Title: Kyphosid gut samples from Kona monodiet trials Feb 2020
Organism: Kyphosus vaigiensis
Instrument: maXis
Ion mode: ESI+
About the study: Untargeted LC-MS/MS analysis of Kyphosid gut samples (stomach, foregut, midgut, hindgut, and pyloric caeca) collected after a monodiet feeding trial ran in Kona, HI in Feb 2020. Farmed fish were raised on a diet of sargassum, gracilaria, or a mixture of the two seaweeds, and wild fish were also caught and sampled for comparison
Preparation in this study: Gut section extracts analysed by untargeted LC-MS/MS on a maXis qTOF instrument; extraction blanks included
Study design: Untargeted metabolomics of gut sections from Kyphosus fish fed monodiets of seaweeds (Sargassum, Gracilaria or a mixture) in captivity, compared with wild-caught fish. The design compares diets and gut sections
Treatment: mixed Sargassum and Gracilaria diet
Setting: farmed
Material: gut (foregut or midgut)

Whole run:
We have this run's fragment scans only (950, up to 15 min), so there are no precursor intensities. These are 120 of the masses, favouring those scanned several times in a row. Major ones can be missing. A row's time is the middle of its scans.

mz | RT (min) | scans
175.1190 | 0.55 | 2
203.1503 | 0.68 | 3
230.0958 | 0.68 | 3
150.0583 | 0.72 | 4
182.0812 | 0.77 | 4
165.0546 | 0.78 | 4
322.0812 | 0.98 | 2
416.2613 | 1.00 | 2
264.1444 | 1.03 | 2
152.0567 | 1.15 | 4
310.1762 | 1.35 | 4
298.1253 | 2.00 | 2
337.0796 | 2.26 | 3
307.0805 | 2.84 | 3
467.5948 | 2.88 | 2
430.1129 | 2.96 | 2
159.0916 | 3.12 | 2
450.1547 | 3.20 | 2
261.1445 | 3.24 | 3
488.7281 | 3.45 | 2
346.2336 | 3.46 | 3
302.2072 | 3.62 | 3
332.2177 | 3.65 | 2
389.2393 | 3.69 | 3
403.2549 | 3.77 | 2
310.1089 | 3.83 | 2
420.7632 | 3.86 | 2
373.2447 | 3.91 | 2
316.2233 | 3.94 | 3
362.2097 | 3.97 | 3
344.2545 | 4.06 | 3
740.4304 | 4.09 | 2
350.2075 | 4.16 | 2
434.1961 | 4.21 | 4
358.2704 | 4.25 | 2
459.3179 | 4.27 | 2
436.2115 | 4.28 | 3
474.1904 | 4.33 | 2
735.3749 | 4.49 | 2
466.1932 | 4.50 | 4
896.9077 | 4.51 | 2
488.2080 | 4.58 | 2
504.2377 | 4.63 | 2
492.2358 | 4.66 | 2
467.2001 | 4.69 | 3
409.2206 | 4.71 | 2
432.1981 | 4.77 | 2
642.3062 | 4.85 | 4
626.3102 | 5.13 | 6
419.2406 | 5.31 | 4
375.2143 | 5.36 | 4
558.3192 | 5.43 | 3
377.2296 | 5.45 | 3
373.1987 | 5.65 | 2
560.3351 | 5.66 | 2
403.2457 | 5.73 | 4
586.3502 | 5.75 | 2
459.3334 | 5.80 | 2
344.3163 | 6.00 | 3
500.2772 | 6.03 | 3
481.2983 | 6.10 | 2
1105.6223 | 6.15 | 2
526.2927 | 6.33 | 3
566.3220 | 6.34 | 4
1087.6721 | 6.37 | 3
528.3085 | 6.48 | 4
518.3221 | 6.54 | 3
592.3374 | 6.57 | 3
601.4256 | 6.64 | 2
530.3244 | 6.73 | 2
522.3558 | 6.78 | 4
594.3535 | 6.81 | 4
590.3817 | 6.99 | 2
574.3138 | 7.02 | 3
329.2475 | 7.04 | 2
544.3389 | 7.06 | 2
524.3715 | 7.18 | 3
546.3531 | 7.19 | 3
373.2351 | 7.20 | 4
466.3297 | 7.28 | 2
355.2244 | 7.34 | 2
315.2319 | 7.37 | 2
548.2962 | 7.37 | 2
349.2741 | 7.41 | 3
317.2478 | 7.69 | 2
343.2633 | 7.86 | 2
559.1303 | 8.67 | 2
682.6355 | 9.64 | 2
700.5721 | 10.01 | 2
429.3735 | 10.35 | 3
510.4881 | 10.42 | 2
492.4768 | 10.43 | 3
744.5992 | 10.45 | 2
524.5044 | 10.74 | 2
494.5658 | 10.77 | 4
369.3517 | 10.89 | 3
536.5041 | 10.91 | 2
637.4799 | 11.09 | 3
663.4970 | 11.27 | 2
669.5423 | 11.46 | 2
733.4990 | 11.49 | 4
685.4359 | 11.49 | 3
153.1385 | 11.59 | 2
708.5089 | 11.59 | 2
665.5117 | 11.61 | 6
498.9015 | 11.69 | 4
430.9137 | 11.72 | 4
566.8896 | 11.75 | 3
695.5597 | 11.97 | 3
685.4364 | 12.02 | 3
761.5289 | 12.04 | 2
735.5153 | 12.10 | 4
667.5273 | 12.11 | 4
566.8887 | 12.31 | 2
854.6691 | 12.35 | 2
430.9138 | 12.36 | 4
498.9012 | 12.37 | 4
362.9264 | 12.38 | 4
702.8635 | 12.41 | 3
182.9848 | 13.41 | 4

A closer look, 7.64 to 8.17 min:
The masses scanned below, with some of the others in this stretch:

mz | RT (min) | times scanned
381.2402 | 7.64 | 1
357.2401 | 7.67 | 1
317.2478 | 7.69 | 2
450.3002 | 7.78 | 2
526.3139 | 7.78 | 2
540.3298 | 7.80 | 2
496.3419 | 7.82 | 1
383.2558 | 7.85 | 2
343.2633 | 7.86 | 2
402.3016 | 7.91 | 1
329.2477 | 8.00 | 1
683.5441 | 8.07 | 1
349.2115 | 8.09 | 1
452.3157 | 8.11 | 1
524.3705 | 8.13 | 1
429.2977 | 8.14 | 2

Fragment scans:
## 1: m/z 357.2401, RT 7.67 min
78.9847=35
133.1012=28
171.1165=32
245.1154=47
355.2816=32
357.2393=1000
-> Ion C21H34NaO3+, likely [M+Na]+ of C21H34O3; structure open.
Peak formulas, by exact mass:
  133.1012 = C10H13+
  171.1165 = C13H15+
  245.1154 = C13H18NaO3+
  357.2393 = precursor

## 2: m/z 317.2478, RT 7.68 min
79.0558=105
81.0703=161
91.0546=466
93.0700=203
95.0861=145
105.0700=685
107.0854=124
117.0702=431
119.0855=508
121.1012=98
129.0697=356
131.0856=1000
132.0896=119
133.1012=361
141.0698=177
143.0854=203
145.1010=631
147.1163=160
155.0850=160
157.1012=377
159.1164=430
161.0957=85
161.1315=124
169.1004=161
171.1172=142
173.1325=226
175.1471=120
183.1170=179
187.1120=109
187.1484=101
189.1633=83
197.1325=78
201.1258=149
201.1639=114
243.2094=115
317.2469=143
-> Composition C21H33O2+; not identified further.
Peak formulas, by exact mass:
  81.0703 = C6H9+
  91.0546 = C7H7+
  93.0700 = C7H9+
  95.0861 = C7H11+
  105.0700 = C8H9+
  107.0854 = C8H11+
  117.0702 = C9H9+
  119.0855 = C9H11+
  121.1012 = C9H13+
  129.0697 = C10H9+
  131.0856 = C10H11+
  133.1012 = C10H13+
  141.0698 = C11H9+
  143.0854 = C11H11+
  145.1010 = C11H13+
  147.1163 = C11H15+
  155.0850 = C12H11+
  157.1012 = C12H13+
  159.1164 = C12H15+
  161.0957 = C11H13O+
  169.1004 = C13H13+
  171.1172 = C13H15+
  173.1325 = C13H17+
  187.1120 = C13H15O+
  187.1484 = C14H19+
  189.1633 = C14H21+
  201.1639 = C15H21+
  317.2469 = precursor

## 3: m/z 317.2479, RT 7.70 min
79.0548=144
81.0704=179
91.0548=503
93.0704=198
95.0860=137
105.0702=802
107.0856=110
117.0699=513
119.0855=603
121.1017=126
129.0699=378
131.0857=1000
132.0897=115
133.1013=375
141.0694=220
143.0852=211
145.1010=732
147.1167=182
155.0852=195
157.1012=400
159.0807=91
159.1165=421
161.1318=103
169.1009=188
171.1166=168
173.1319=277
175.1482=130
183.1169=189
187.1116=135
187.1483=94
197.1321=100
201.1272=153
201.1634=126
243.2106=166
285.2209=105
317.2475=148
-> Composition C21H33O2+; not identified further.
Peak formulas, by exact mass:
  79.0548 = C6H7+
  81.0704 = C6H9+
  91.0548 = C7H7+
  93.0704 = C7H9+
  95.0860 = C7H11+
  105.0702 = C8H9+
  107.0856 = C8H11+
  117.0699 = C9H9+
  119.0855 = C9H11+
  121.1017 = C9H13+
  129.0699 = C10H9+
  131.0857 = C10H11+
  133.1013 = C10H13+
  141.0694 = C11H9+
  143.0852 = C11H11+
  145.1010 = C11H13+
  147.1167 = C11H15+
  155.0852 = C12H11+
  157.1012 = C12H13+
  159.0807 = C11H11O+
  159.1165 = C12H15+
  161.1318 = C12H17+
  169.1009 = C13H13+
  171.1166 = C13H15+
  173.1319 = C13H17+
  175.1482 = C13H19+
  187.1116 = C13H15O+
  187.1483 = C14H19+
  201.1272 = C14H17O+
  201.1634 = C15H21+
  243.2106 = C18H27+ (loss of C3H6O2)
  285.2209 = C20H29O+ (loss of CH4O)
  317.2475 = precursor

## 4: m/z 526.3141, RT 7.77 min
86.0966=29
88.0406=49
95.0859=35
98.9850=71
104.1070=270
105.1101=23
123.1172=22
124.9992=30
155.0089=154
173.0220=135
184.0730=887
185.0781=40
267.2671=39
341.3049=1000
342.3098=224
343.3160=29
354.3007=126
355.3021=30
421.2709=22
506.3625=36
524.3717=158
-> Tentatively the lipid LPS 18:0 (C24H48NO9P, [M+H]+).
Peak formulas, by exact mass:
  98.9850 = H4O4P+
  104.1070 = C5H14NO+
  173.0220 = C3H10O6P+
  184.0730 = C5H15NO4P+
  341.3049 = C21H41O3+
  354.3007 = C21H40NO3+

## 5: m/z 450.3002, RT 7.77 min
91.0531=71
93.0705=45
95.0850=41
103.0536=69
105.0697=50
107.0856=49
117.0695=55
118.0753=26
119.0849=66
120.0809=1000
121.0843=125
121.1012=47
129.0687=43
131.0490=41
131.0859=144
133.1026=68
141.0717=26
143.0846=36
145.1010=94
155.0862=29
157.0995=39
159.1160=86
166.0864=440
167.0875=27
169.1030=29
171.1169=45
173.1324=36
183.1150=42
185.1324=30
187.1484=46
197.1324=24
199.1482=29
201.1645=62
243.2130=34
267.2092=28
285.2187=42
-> Lipid FA 20:5 amide of phenylalanine (C29H39NO3, [M+H]+), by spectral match.
Peak formulas, by exact mass:
  93.0705 = C7H9+
  95.0850 = C7H11+
  103.0536 = C8H7+
  105.0697 = C8H9+
  107.0856 = C8H11+
  117.0695 = C9H9+
  119.0849 = C9H11+
  120.0809 = C8H10N+
  131.0490 = C9H7O+
  131.0859 = C10H11+
  145.1010 = C11H13+
  155.0862 = C12H11+
  159.1160 = C12H15+
  166.0864 = C9H12NO2+
  171.1169 = C13H15+
  173.1324 = C13H17+
  185.1324 = C14H17+
  187.1484 = C14H19+
  197.1324 = C15H17+
  199.1482 = C15H19+
  201.1645 = C15H21+

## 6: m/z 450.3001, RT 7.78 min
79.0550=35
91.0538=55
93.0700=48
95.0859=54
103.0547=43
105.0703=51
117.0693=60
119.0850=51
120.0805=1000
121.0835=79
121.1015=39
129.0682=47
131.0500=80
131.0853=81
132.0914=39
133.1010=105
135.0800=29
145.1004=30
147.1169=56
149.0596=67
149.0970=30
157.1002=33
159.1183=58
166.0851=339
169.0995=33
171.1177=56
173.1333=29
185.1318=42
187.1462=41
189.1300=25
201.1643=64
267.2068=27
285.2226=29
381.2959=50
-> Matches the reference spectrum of FA 20:5 amide of phenylalanine: C29H39NO3, ion [M+H]+.
Peak formulas, by exact mass:
  79.0550 = C6H7+
  91.0538 = C7H7+
  93.0700 = C7H9+
  95.0859 = C7H11+
  103.0547 = C8H7+
  105.0703 = C8H9+
  117.0693 = C9H9+
  119.0850 = C9H11+
  120.0805 = C8H10N+
  131.0500 = C9H7O+
  131.0853 = C10H11+
  133.1010 = C10H13+
  145.1004 = C11H13+
  147.1169 = C11H15+
  149.0596 = C9H9O2+
  149.0970 = C10H13O+
  171.1177 = C13H15+
  173.1333 = C13H17+
  185.1318 = C14H17+
  201.1643 = C15H21+

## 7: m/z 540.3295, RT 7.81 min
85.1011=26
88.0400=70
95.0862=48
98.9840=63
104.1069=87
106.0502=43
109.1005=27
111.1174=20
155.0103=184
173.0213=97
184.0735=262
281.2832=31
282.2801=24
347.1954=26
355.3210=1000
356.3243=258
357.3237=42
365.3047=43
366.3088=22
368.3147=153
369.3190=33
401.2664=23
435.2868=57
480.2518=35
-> Probably LPS 19:0, C25H50NO9P, as [M+H]+.
Peak formulas, by exact mass:
  88.0400 = C3H6NO2+
  95.0862 = C7H11+
  98.9840 = H4O4P+
  104.1069 = C5H14NO+
  106.0502 = C3H8NO3+
  155.0103 = C3H8O5P+
  173.0213 = C3H10O6P+
  184.0735 = C5H15NO4P+
  355.3210 = C22H43O3+
  365.3047 = C23H41O3+
  435.2868 = C22H44O6P+

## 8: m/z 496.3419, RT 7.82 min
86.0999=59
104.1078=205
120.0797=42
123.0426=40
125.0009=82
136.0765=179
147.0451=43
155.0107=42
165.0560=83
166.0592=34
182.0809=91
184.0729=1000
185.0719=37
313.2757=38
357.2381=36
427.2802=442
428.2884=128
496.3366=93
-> Level 3: LPC 16:0 | C24H50NO7P | [M+H]+.
Peak formulas, by exact mass:
  104.1078 = C5H14NO+
  125.0009 = C2H6O4P+
  136.0765 = C8H10NO+
  147.0451 = C9H7O2+
  155.0107 = C3H8O5P+
  182.0809 = C9H12NO3+
  184.0729 = C5H15NO4P+
  496.3366 = precursor

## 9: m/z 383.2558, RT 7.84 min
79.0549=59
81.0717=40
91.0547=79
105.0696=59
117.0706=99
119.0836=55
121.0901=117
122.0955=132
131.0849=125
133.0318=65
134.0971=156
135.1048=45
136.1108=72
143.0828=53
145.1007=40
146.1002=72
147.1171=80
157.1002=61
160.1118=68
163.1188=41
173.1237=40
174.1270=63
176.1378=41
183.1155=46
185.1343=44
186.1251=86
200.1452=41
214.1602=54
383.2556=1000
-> Ion formula probably C18H40O6P+. This scan alone may not settle the call.

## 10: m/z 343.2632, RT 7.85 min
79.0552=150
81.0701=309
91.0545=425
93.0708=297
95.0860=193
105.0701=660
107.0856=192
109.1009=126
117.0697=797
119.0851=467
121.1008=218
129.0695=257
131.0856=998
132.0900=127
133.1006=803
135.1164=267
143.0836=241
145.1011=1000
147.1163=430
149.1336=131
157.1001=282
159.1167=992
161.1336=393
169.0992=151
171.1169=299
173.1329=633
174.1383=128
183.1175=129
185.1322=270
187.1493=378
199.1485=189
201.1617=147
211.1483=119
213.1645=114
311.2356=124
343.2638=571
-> Composition C23H35O2+; not identified further.
Peak formulas, by exact mass:
  79.0552 = C6H7+
  81.0701 = C6H9+
  91.0545 = C7H7+
  93.0708 = C7H9+
  95.0860 = C7H11+
  105.0701 = C8H9+
  107.0856 = C8H11+
  109.1009 = C8H13+
  117.0697 = C9H9+
  119.0851 = C9H11+
  121.1008 = C9H13+
  129.0695 = C10H9+
  131.0856 = C10H11+
  133.1006 = C10H13+
  135.1164 = C10H15+
  145.1011 = C11H13+
  147.1163 = C11H15+
  149.1336 = C11H17+
  159.1167 = C12H15+
  171.1169 = C13H15+
  173.1329 = C13H17+
  183.1175 = C14H15+
  185.1322 = C14H17+
  199.1485 = C15H19+
  211.1483 = C16H19+
  213.1645 = C16H21+
  343.2638 = precursor

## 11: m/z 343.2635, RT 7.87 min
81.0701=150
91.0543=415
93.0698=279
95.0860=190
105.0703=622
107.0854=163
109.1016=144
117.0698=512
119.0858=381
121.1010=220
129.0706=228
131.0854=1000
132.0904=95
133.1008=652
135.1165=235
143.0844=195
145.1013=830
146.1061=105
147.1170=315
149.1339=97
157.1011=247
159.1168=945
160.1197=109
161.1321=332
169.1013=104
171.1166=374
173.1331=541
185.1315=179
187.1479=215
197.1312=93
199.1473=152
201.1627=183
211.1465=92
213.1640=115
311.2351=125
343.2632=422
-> Composition C23H35O2+; not identified further.
Peak formulas, by exact mass:
  81.0701 = C6H9+
  91.0543 = C7H7+
  93.0698 = C7H9+
  95.0860 = C7H11+
  105.0703 = C8H9+
  107.0854 = C8H11+
  109.1016 = C8H13+
  117.0698 = C9H9+
  119.0858 = C9H11+
  121.1010 = C9H13+
  129.0706 = C10H9+
  131.0854 = C10H11+
  133.1008 = C10H13+
  135.1165 = C10H15+
  145.1013 = C11H13+
  147.1170 = C11H15+
  157.1011 = C12H13+
  159.1168 = C12H15+
  161.1321 = C12H17+
  169.1013 = C13H13+
  171.1166 = C13H15+
  173.1331 = C13H17+
  187.1479 = C14H19+
  199.1473 = C15H19+
  213.1640 = C16H21+
  343.2632 = precursor

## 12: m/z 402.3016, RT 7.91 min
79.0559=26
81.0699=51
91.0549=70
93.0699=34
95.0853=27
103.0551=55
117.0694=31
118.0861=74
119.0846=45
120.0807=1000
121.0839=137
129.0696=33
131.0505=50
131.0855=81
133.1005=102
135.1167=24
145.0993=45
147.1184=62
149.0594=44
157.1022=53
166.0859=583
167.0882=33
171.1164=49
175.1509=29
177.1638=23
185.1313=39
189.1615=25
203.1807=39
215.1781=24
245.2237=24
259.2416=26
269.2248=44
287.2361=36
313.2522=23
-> Ion C25H40NO3+, likely [M+H]+ of C25H39NO3; structure open. Class: Carboxylic acids and derivatives.
Peak formulas, by exact mass:
  81.0699 = C6H9+
  91.0549 = C7H7+
  103.0551 = C8H7+
  118.0861 = C5H12NO2+
  120.0807 = C8H10N+
  131.0855 = C10H11+
  133.1005 = C10H13+
  149.0594 = C9H9O2+
  157.1022 = C12H13+
  166.0859 = C9H12NO2+
  171.1164 = C13H15+

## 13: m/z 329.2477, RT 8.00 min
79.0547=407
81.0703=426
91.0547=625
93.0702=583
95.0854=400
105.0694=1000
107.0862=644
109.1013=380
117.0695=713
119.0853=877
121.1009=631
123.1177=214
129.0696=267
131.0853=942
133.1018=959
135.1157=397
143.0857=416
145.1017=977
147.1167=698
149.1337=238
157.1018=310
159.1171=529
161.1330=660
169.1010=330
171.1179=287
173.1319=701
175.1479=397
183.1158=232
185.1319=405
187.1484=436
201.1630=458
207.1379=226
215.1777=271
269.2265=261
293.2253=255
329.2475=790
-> Composition C22H33O2+; not identified further. Class: Fatty Acyls.
Peak formulas, by exact mass:
  79.0547 = C6H7+
  81.0703 = C6H9+
  91.0547 = C7H7+
  93.0702 = C7H9+
  95.0854 = C7H11+
  105.0694 = C8H9+
  107.0862 = C8H11+
  109.1013 = C8H13+
  117.0695 = C9H9+
  119.0853 = C9H11+
  121.1009 = C9H13+
  123.1177 = C9H15+
  129.0696 = C10H9+
  131.0853 = C10H11+
  133.1018 = C10H13+
  143.0857 = C11H11+
  145.1017 = C11H13+
  147.1167 = C11H15+
  157.1018 = C12H13+
  159.1171 = C12H15+
  161.1330 = C12H17+
  169.1010 = C13H13+
  171.1179 = C13H15+
  173.1319 = C13H17+
  175.1479 = C13H19+
  185.1319 = C14H17+
  187.1484 = C14H19+
  201.1630 = C15H21+
  207.1379 = C13H19O2+
  269.2265 = C20H29+ (loss of C2H4O2)
  329.2475 = precursor

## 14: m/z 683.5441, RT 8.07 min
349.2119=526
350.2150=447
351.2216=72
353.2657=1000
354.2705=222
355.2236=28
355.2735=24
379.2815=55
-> Composition C38H76NaO8+; not identified further. This scan alone may not settle the call.

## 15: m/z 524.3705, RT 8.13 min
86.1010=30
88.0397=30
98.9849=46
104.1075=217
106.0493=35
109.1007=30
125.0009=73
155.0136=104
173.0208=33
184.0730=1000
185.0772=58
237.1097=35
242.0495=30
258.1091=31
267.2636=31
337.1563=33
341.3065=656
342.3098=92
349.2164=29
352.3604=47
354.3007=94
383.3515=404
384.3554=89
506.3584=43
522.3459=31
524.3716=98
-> Composition C26H55NO7P+; not identified further. Class: Glycerophospholipids.
Peak formulas, by exact mass:
  98.9849 = H4O4P+
  104.1075 = C5H14NO+
  184.0730 = C5H15NO4P+
  354.3007 = C21H40NO3+
  383.3515 = C24H47O3+
  524.3716 = precursor

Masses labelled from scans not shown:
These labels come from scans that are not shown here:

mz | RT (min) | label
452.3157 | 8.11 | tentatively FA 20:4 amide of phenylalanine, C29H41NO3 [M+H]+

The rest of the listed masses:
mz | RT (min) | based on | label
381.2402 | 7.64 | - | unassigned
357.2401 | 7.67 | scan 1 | probably C21H34O3 [M+Na]+
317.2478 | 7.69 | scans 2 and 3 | C21H33O2+
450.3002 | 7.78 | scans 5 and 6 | putatively FA 20:5 amide of phenylalanine, C29H39NO3 [M+H]+
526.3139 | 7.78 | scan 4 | tentatively LPS 18:0, C24H48NO9P [M+H]+
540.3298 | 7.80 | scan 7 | likely LPS 19:0, C25H50NO9P [M+H]+
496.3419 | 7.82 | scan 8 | LPC 16:0, C24H50NO7P [M+H]+
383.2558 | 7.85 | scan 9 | tentatively C18H40O6P+
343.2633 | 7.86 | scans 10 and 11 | C23H35O2+
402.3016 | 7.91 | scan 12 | probably C25H39NO3 [M+H]+
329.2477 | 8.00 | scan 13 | C22H33O2+
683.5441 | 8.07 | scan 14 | probably C38H76NaO8+
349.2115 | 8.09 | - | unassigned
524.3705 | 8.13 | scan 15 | C26H55NO7P+
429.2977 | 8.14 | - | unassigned